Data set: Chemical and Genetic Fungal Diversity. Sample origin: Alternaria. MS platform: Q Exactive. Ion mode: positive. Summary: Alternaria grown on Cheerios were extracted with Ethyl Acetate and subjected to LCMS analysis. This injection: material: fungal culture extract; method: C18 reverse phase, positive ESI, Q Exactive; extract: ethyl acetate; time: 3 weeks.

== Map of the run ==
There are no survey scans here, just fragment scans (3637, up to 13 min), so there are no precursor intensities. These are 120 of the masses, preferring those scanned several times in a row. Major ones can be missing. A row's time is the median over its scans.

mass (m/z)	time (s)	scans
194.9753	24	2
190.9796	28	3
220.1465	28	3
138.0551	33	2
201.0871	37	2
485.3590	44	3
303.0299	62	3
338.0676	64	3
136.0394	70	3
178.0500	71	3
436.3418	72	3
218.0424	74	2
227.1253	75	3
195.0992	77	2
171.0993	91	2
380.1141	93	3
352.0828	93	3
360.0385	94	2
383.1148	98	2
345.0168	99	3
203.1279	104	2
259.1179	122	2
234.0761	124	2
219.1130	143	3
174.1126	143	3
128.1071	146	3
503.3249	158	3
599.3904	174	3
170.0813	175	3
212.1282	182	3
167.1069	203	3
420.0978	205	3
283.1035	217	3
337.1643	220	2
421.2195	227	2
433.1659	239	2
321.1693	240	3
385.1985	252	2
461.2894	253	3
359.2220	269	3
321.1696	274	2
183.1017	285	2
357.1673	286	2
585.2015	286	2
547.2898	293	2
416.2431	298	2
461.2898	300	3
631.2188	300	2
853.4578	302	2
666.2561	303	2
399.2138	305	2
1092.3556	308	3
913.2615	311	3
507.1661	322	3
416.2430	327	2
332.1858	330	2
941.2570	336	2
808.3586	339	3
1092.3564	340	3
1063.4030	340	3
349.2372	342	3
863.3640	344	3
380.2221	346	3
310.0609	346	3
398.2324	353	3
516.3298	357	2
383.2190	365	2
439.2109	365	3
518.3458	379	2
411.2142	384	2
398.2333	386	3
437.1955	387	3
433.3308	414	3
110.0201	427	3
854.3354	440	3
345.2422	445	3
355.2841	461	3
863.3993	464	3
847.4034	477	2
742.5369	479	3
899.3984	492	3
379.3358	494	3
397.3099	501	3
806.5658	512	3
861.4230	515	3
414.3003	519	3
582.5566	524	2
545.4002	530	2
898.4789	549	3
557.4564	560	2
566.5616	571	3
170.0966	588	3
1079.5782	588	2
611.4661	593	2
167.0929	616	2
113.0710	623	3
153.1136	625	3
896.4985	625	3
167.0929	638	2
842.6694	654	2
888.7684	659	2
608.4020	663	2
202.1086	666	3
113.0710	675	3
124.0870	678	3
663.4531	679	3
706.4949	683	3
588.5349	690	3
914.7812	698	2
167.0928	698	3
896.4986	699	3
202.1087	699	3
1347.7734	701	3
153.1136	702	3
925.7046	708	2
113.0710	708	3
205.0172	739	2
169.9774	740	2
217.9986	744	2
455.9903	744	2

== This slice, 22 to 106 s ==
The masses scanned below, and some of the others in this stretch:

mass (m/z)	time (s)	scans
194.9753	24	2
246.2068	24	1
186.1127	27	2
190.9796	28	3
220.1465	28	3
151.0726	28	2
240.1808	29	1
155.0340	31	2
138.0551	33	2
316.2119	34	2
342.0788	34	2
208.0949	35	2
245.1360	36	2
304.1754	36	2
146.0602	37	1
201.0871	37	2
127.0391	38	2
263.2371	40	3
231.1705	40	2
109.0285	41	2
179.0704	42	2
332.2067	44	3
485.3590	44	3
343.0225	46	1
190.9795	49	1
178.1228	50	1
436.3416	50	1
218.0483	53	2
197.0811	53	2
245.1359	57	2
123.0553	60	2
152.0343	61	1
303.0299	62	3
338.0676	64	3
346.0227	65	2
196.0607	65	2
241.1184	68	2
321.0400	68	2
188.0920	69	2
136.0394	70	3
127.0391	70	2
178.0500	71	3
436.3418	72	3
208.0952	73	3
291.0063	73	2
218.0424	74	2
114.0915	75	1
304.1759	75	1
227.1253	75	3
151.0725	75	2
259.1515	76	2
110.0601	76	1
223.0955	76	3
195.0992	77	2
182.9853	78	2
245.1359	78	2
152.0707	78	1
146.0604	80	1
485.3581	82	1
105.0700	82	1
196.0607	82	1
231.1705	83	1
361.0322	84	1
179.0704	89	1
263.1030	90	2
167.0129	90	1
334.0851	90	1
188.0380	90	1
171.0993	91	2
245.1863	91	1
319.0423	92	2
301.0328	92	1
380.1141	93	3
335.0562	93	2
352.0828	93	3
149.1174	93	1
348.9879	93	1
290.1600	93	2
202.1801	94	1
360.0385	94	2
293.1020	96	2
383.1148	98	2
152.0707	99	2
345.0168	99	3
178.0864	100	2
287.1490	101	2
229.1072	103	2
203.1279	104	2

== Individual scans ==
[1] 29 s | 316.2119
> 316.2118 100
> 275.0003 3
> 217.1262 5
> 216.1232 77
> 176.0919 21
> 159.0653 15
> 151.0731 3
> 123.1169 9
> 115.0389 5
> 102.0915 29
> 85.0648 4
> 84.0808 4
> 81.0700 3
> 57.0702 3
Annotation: Fragments: 216.1232 C10H18NO4+, 176.0919 C7H14NO4+, 102.0915 C5H12NO+. Tentatively COC(=O)CCC(=O)OCCN1C(C)(C)CC(O)CC1(C)C (C16H29NO5, [M+H]+).
Possible structures for C16H29NO5 [M+H]+ (probability): COC(=O)CCC(=O)OCCN1C(C)(C)CC(O)CC1(C)C 0.64; C=C(CC(=O)OC)OOCCN1C(C)(C)CC(O)CC1(C)C 0.06; COC(=O)CCC(=O)OCCN1C(C)(C)CCC(O)C1(C)C 0.03; none of these 0.27

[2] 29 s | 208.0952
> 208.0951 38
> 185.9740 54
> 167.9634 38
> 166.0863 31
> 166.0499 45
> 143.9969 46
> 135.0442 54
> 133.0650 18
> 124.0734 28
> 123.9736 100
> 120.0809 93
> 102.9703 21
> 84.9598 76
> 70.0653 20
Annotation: Tentative composition C9H15NNaO3+. The call may need more than this one scan. Some main peaks are unassigned, so the spectrum may be mixed.

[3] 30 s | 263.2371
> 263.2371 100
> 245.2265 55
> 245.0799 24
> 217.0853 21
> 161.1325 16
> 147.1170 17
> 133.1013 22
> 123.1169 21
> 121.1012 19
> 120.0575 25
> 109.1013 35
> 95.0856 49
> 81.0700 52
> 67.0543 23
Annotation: Peaks explained: 245.2265 C18H29+, 109.1013 C8H13+, 95.0856 C7H11+, 81.0700 C6H9+. A weak lead: FA 18:2, C18H32O2, [M+H-H2O]+.

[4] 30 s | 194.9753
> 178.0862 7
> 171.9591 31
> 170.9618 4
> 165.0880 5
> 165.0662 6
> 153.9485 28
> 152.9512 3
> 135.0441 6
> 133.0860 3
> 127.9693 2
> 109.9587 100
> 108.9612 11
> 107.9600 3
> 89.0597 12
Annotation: Reads as inorganic or metal-containing ion.

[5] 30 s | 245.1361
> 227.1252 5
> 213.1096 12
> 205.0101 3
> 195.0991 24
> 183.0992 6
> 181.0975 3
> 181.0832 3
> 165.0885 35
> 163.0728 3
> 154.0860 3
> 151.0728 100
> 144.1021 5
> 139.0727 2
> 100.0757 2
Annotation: Tentative composition C8H17N6O3+. A better scan would help confirm this.
Possible structures for C8H16N6O3 [M+H]+ (probability): COCNc1nc(NCO)nc(NCOC)n1 0.18; COCN(COC)c1nc(N)nc(NCO)n1 0.08; none of these 0.74

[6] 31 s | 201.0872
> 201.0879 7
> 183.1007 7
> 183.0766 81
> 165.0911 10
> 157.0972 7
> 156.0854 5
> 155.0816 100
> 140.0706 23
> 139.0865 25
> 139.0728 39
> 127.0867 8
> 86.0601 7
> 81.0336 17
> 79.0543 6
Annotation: Fragments: 183.0766 C8H11N2O3+, 155.0816 C7H11N2O2+, 140.0706 C7H10NO2+, 139.0865 C7H11N2O+. Ion C8H13N2O4+, likely [M+H]+ of C8H12N2O4; structure open.

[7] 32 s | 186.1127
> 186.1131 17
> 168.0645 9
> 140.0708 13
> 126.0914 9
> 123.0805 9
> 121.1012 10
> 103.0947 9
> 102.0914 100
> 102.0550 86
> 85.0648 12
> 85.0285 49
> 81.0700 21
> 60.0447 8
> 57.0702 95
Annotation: Assigned product ions: 102.0914 C5H12NO+, 102.0550 C4H8NO2+, 57.0702 C4H9+. Ion C9H16NO3+, likely [M+H]+ of C9H15NO3; structure open.
Possible structures for C9H15NO3 [M+H]+ (probability): CC(=O)CC(=O)NC(=O)CC(C)C (in silico) 0.07; 2-methyl-N-(3-oxobutanoyl)butanamide, CCC(C)C(=O)NC(=O)CC(C)=O 0.06; N-(3-oxobutanoyl)pentanamide, CCCCC(=O)NC(=O)CC(C)=O 0.04; none of these 0.83

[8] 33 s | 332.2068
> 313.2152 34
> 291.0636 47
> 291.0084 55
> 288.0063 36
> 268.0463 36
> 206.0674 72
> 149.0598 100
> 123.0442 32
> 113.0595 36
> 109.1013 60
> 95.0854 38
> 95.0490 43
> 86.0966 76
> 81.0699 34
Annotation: Tentative composition C16H30NO6+. A better scan would help confirm this.

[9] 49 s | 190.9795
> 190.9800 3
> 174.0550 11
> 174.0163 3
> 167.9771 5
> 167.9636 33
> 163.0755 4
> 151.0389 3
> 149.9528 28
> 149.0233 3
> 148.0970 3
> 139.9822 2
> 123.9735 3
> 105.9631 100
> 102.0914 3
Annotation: Reads as inorganic or metal-containing ion.

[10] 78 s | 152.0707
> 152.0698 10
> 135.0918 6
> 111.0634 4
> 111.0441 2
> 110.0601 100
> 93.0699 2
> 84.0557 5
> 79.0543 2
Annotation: Tentatively Acetaminophen, CC(=O)Nc1ccc(O)cc1 (C8H9NO2, [M+H]+).
Possible structures for C8H9NO2 [M+H]+ (probability): Acetaminophen, CC(=O)Nc1ccc(O)cc1 0.51; 3-Acetamidophenol, CC(=O)Nc1cccc(O)c1 0.13; N-(6-oxocyclohexa-1,4-dien-1-yl)acetamide, CC(=O)NC1=CCC=CC1=O 0.03; none of these 0.33

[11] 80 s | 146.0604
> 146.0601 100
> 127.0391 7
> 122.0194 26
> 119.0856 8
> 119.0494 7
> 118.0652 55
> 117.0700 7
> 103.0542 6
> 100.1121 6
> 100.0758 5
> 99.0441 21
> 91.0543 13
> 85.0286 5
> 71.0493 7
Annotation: Ion formula C9H8NO+; adduct and structure open.

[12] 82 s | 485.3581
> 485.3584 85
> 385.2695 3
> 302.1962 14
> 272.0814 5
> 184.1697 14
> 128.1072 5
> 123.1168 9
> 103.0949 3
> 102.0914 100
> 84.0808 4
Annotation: Fragment formulas: 302.1962 C15H28NO5+, 184.1697 C11H22NO+, 128.1072 C7H14NO+, 123.1168 C9H15+, 102.0914 C5H12NO+. [M+H]+ of C26H48N2O6, probably CC1(C)CC(OC(=O)CCC(=O)OC2CC(C)(C)N(CCO)C(C)(C)C2)CC(C)(C)N1CCO.
Possible structures for C26H48N2O6 [M+H]+ (probability): CC1(C)CC(OC(=O)CCC(=O)OC2CC(C)(C)N(CCO)C(C)(C)C2)CC(C)(C)N1CCO 0.72; CCON1C(C)(C)CC(OC(=O)CCC(=O)OC2CC(C)(C)N(OCC)C(C)(C)C2)CC1(C)C 0.04; none of these 0.24

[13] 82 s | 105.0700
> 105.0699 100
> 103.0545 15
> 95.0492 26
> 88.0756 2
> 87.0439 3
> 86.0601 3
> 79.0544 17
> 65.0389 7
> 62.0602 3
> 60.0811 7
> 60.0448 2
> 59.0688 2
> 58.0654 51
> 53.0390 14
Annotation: Peaks explained: 79.0544 C6H7+, 65.0389 C5H5+, 53.0390 C4H5+. Ion formula C8H9+; adduct and structure open.

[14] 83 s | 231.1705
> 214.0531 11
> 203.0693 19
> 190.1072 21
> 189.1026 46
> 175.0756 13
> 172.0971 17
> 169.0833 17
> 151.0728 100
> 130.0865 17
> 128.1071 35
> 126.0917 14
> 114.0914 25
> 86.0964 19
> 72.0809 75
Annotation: Ion formula C11H23N2O3+; adduct and structure open. A better scan would help confirm this.

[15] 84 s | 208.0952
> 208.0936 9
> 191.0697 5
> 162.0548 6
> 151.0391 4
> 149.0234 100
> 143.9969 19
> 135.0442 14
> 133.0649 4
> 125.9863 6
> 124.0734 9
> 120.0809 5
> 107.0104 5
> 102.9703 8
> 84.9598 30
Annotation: Tentative composition C9H15NNaO3+. Another ion of the same compound would help confirm this. Some main peaks are unassigned, so the spectrum may be mixed.

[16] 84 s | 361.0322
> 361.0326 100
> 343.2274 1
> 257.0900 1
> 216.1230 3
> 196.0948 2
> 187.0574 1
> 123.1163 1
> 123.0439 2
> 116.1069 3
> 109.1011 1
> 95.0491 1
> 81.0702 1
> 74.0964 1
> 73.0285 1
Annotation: Fragments: 196.0948 C8H15NNaO3+, 123.0439 C7H7O2+, 116.1069 C6H14NO+, 109.1011 C8H13+, 95.0491 C6H7O+, 73.0285 C3H5O2+. Tentatively Sezolamide, CC(C)CNC1CCS(=O)(=O)c2sc(S(N)(=O)=O)cc21 (C11H18N2O4S3, [M+Na]+). Likely class: Thiophenes.
Possible structures for C11H18N2O4S3 [M+Na]+ (probability): Sezolamide, CC(C)CNC1CCS(=O)(=O)c2sc(S(N)(=O)=O)cc21 0.58; CCN(CC)C1CCS(=O)(=O)c2sc(S(N)(=O)=O)cc21 0.05; none of these 0.37

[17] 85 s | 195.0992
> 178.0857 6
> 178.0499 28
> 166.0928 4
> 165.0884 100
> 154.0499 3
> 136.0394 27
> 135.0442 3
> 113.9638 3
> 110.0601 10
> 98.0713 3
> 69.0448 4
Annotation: Tentative composition C9H16NaO3+. A better scan would help confirm this.

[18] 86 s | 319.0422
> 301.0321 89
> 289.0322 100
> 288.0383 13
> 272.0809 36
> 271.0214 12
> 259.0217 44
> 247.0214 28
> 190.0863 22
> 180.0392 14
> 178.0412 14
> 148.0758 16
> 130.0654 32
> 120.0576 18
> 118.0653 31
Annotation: Reads as metal adduct ion.

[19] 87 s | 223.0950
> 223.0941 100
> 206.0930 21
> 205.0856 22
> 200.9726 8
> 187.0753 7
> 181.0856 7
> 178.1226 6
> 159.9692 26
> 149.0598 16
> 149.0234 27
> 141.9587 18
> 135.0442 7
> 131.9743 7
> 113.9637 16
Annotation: Tentative composition C10H16NaO4+. Another ion of the same compound would help confirm this.

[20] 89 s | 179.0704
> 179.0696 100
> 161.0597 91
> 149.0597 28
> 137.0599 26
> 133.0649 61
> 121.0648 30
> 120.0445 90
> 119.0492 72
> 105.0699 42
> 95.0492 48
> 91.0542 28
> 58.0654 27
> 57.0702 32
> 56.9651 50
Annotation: Assigned product ions: 161.0597 C10H9O2+, 133.0649 C9H9O+, 119.0492 C8H7O+, 95.0492 C6H7O+. Ion C10H11O3+, likely [M+H]+ of C10H10O3; structure open.

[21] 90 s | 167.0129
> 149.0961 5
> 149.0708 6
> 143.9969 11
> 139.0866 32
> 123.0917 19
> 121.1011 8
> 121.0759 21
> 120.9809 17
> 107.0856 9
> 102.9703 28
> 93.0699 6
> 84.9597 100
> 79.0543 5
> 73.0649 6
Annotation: Reads as calcium adduct ion (CaC5H7N2O2+). A better scan would help confirm this.

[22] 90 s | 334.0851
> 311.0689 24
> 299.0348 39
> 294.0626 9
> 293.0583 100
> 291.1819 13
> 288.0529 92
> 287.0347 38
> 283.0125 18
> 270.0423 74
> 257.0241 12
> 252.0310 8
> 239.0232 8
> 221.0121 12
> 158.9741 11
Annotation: No confident match or formula.

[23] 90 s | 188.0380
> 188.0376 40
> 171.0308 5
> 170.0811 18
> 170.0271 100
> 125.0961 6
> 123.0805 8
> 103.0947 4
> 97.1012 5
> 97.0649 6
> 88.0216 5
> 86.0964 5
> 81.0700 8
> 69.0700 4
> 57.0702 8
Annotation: Ranked ion formulas (unconfirmed): C7H10NO3S+, score 0.73. Top candidate: [M+H]+ of C7H9NO3S. Under C7H10NO3S+: assigned product ions: 170.0271 C7H8NO2S+, 97.0649 C6H9O+, 81.0700 C6H9+, 57.0702 C4H9+. Precursor loses H2O to 170.0271.

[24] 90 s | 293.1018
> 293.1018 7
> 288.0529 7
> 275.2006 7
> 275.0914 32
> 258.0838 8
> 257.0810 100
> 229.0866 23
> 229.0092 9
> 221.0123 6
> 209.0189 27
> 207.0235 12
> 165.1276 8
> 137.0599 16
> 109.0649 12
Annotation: Assigned ions: 275.0914 C15H15O5+, 257.0810 C15H13O4+. Tentatively Altenuene, COc1cc(O)c2c(c1)C1=CC(O)C(O)CC1(C)OC2=O (C15H16O6, [M+H]+).
Possible structures for C15H16O6 [M+H]+ (probability): Altenuene, COc1cc(O)c2c(c1)C1=CC(O)C(O)CC1(C)OC2=O 0.60; none of these 0.40

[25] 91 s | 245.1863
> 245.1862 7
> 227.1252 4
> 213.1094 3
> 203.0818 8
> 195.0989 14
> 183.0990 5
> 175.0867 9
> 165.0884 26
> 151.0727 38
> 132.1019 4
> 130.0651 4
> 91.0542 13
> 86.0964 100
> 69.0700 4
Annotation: Peaks explained: 91.0542 C7H7+, 86.0964 C5H12N+, 69.0700 C5H9+. Ion C12H25N2O3+, likely [M+H]+ of C12H24N2O3; structure open.
Possible structures for C12H24N2O3 [M+H]+ (probability): Isoleucylisoleucine, CCC(C)C(N)C(=O)NC(C(=O)O)C(C)CC 0.09; H-Leu-Ile-OH, CCC(C)C(NC(=O)C(N)CC(C)C)C(=O)O 0.08; Leucylleucine, CC(C)CC(N)C(=O)NC(CC(C)C)C(=O)O 0.07; H-Ile-Leu-OH, CCC(C)C(N)C(=O)NC(CC(C)C)C(=O)O 0.05; none of these 0.71

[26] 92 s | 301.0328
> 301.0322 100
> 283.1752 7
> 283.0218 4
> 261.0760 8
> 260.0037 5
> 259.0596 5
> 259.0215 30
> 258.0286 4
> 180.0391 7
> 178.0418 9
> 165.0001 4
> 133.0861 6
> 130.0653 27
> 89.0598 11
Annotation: Peaks explained: 283.0218 C13H8NaO6+, 259.0215 C11H8NaO6+. Ion C13H10NaO7+, likely [M+Na]+ of C13H10O7; structure open.

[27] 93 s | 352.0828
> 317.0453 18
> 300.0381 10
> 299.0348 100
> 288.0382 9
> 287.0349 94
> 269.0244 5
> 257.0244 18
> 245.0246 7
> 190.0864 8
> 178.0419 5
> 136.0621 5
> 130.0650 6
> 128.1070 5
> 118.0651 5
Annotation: Tentatively CC(=O)Nc1ccc(C(O)C(CO)NC(=O)C(Cl)Cl)cc1 (C13H16Cl2N2O4, [M+NH4]+). Likely class: Benzene and substituted derivatives.
Possible structures for C13H16Cl2N2O4 [M+NH4]+ (probability): CC(=O)Nc1ccc(C(O)C(CO)NC(=O)C(Cl)Cl)cc1 0.67; CC(=O)Nc1cccc(C(O)C(CO)NC(=O)C(Cl)Cl)c1 (in silico) 0.03; none of these 0.30

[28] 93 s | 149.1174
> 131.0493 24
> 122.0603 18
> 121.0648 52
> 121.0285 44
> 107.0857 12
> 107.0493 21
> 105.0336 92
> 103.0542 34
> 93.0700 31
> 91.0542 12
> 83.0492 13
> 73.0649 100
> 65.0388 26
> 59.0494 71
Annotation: Fragments: 83.0492 C5H7O+, 73.0649 C4H9O+, 65.0388 C5H5+, 59.0494 C3H7O+. Ion C7H17O3+, likely [M+H]+ of C7H16O3; structure open.

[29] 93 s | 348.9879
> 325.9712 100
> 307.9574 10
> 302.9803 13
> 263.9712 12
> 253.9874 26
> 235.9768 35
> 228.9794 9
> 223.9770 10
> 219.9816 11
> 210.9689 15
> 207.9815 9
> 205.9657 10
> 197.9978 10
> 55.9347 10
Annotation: Reads as inorganic or metal-containing ion.

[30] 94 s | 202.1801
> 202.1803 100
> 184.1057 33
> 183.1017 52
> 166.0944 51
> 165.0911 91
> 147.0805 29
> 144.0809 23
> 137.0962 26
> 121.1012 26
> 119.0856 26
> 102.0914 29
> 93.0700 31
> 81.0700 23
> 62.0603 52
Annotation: Fragment formulas: 121.1012 C9H13+, 93.0700 C7H9+, 81.0700 C6H9+. Tentative composition C11H24NO2+.

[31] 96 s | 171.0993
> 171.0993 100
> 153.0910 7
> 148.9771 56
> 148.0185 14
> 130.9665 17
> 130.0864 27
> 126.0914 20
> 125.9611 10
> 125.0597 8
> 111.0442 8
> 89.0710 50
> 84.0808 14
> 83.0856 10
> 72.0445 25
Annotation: Appears at about the same time as scan 28, and together they fit one molecule, C7H16O3, as [M+H]+ there and [M+Na]+ here. Going by this scan only: By mass alone: 130.0864 C6H12NO2+, 126.0914 C7H12NO+, 125.0597 C7H9O2+, 111.0442 C6H7O2+.

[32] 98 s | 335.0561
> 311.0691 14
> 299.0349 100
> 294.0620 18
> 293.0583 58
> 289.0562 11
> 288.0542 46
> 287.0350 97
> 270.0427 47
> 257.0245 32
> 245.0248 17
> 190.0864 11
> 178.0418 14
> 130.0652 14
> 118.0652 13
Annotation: Appears at about the same time as scan 27, and together they fit one molecule, C13H16Cl2N2O4, as [M+NH4]+ there and [M+H]+ here. That would make the ion C13H17Cl2N2O4+.
Possible structures for C13H16Cl2N2O4 [M+H]+ (probability): CC(=O)Nc1ccc(C(O)C(CO)NC(=O)C(Cl)Cl)cc1 0.50; none of these 0.50

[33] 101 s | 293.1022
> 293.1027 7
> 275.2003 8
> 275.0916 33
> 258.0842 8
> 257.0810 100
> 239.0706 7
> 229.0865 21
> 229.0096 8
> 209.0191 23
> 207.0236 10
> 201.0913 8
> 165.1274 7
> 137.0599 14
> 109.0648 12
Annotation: Assigned product ions: 275.0916 C15H15O5+, 257.0810 C15H13O4+, 229.0865 C14H13O3+. Tentatively Altenuene, COc1cc(O)c2c(c1)C1=CC(O)C(O)CC1(C)OC2=O (C15H16O6, [M+H]+).
Possible structures for C15H16O6 [M+H]+ (probability): Altenuene, COc1cc(O)c2c(c1)C1=CC(O)C(O)CC1(C)OC2=O 0.60; none of these 0.40

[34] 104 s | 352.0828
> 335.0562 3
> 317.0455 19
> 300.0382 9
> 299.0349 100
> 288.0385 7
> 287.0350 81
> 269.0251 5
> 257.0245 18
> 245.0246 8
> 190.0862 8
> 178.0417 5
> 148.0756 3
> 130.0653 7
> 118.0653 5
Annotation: Assigned product ions: 299.0349 C13H13Cl2N2O2+, 287.0350 C12H13Cl2N2O2+. Tentatively CC(=O)Nc1ccc(C(O)C(CO)NC(=O)C(Cl)Cl)cc1 (C13H16Cl2N2O4, [M+NH4]+).
Possible structures for C13H16Cl2N2O4 [M+NH4]+ (probability): CC(=O)Nc1ccc(C(O)C(CO)NC(=O)C(Cl)Cl)cc1 0.67; CC(=O)Nc1cccc(C(O)C(CO)NC(=O)C(Cl)Cl)c1 (in silico) 0.03; none of these 0.30

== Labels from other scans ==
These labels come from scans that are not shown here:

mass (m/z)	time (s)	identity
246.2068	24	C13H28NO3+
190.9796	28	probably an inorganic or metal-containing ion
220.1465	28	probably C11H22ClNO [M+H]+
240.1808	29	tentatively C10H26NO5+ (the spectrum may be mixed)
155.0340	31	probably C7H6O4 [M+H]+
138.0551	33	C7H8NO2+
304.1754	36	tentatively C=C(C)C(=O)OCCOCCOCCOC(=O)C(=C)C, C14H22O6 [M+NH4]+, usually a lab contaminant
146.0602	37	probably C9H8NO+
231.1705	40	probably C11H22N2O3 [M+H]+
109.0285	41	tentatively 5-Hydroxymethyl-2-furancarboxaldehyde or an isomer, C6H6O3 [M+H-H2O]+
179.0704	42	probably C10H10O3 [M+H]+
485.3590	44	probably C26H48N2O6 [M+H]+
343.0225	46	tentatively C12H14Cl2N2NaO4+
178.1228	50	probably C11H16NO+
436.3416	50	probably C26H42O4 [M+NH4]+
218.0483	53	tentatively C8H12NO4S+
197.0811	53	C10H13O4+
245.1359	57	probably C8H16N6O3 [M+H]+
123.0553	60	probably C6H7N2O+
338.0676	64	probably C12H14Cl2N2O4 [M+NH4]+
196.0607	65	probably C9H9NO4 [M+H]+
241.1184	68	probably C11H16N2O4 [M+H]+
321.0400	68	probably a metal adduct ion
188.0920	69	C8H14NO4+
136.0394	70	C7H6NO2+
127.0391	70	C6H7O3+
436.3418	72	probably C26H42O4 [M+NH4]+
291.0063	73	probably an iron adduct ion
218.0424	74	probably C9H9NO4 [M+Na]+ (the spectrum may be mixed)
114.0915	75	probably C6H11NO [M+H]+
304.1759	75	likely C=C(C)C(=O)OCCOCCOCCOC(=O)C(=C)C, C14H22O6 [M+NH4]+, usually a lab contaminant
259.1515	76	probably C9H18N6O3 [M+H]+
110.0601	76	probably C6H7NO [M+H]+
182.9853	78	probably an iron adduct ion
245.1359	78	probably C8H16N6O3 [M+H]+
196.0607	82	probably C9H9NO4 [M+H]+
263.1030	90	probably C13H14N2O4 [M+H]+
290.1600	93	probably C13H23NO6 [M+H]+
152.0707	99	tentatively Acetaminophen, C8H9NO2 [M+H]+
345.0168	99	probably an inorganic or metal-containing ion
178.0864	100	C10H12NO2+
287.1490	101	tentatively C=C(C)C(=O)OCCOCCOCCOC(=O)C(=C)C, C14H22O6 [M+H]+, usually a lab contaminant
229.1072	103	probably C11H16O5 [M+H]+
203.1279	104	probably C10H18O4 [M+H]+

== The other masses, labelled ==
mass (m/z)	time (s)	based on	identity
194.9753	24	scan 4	probably an inorganic or metal-containing ion
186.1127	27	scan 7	probably C9H15NO3 [M+H]+
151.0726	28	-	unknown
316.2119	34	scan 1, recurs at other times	tentatively COC(=O)CCC(=O)OCCN1C(C)(C)CC(O)CC1(C)C, C16H29NO5 [M+H]+, usually a lab contaminant (perhaps background, or a peak's tail)
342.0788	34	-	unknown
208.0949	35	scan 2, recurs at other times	tentatively C9H15NNaO3+ (the spectrum may be mixed) (perhaps background, or a peak's tail)
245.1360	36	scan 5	tentatively C8H17N6O3+
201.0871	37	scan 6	probably C8H12N2O4 [M+H]+
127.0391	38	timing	probably [M+H]+ of the molecule that gives 109.0285 (tentatively 5-Hydroxymethyl-2-furancarboxaldehyde or an isomer)
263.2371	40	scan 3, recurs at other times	tentatively FA 18:2, C18H32O2 [M+H-H2O]+ (perhaps background, or a peak's tail)
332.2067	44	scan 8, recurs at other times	tentatively C16H30NO6+ (perhaps background, or a peak's tail)
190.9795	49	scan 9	probably an inorganic or metal-containing ion
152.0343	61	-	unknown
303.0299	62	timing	probably [M+H-H2O]+ of the molecule that gives 338.0676 (C12H14Cl2N2O4)
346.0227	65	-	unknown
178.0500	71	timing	probably [M+H-H2O]+ of the molecule that gives 218.0424 (C9H9NO4)
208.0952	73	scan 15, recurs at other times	tentatively C9H15NNaO3+ (the spectrum may be mixed) (perhaps background, or a peak's tail)
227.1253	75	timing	probably [M+H-H2O]+ of the molecule that gives 245.1359 (C8H16N6O3)
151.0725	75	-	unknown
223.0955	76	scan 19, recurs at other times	tentatively C10H16NaO4+ (perhaps background, or a peak's tail)
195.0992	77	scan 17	tentatively C9H16NaO3+
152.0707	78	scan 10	tentatively Acetaminophen, C8H9NO2 [M+H]+
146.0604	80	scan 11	probably C9H8NO+
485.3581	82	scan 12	likely CC1(C)CC(OC(=O)CCC(=O)OC2CC(C)(C)N(CCO)C(C)(C)C2)CC(C)(C)N1CCO, C26H48N2O6 [M+H]+, usually a lab contaminant
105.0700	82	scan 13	probably C8H9+
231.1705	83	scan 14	probably C11H23N2O3+
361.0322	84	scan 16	tentatively Sezolamide, C11H18N2O4S3 [M+Na]+
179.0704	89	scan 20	probably C10H10O3 [M+H]+
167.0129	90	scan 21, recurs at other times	probably a calcium adduct ion (perhaps background, or a peak's tail)
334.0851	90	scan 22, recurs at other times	unknown (perhaps background, or a peak's tail)
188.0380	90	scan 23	unknown
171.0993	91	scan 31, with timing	probably [M+Na]+ of the molecule that gives 149.1174 (C7H16O3)
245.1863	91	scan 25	probably C12H24N2O3 [M+H]+
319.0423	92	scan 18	probably a metal adduct ion
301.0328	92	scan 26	probably C13H10O7 [M+Na]+
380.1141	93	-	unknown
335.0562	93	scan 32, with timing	probably [M+H]+ of the molecule that gives 352.0828 (tentatively CC(=O)Nc1ccc(C(O)C(CO)NC(=O)C(Cl)Cl)cc1)
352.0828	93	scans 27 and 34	tentatively CC(=O)Nc1ccc(C(O)C(CO)NC(=O)C(Cl)Cl)cc1, C13H16Cl2N2O4 [M+NH4]+
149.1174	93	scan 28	probably C7H16O3 [M+H]+
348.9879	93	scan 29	probably an inorganic or metal-containing ion
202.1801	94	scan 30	tentatively C11H24NO2+
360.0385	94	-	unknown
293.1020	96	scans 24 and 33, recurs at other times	tentatively Altenuene, C15H16O6 [M+H]+ (perhaps background, or a peak's tail)
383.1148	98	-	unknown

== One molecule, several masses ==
- At 41 s, 2 masses probably come from one molecule, tentatively 5-Hydroxymethyl-2-furancarboxaldehyde or an isomer (C6H6O3): 109.0285 [M+H-H2O]+ and 127.0391 [M+H]+.
- At 64 s, 2 masses probably come from one molecule, C12H14Cl2N2O4: 338.0676 [M+NH4]+ and 303.0299 [M+H-H2O]+.
- At 74 s, 2 masses probably come from one molecule, C9H9NO4: 218.0424 [M+Na]+ and 178.0500 [M+H-H2O]+.
- At 78 s, 2 masses probably come from one molecule, C8H16N6O3: 245.1359 [M+H]+ and 227.1253 [M+H-H2O]+.
- At 93 s, 2 masses probably come from one molecule, tentatively CC(=O)Nc1ccc(C(O)C(CO)NC(=O)C(Cl)Cl)cc1 (C13H16Cl2N2O4): 352.0828 [M+NH4]+ and 335.0562 [M+H]+.
- At 93 s, 2 masses probably come from one molecule, C7H16O3: 149.1174 [M+H]+ and 171.0993 [M+Na]+.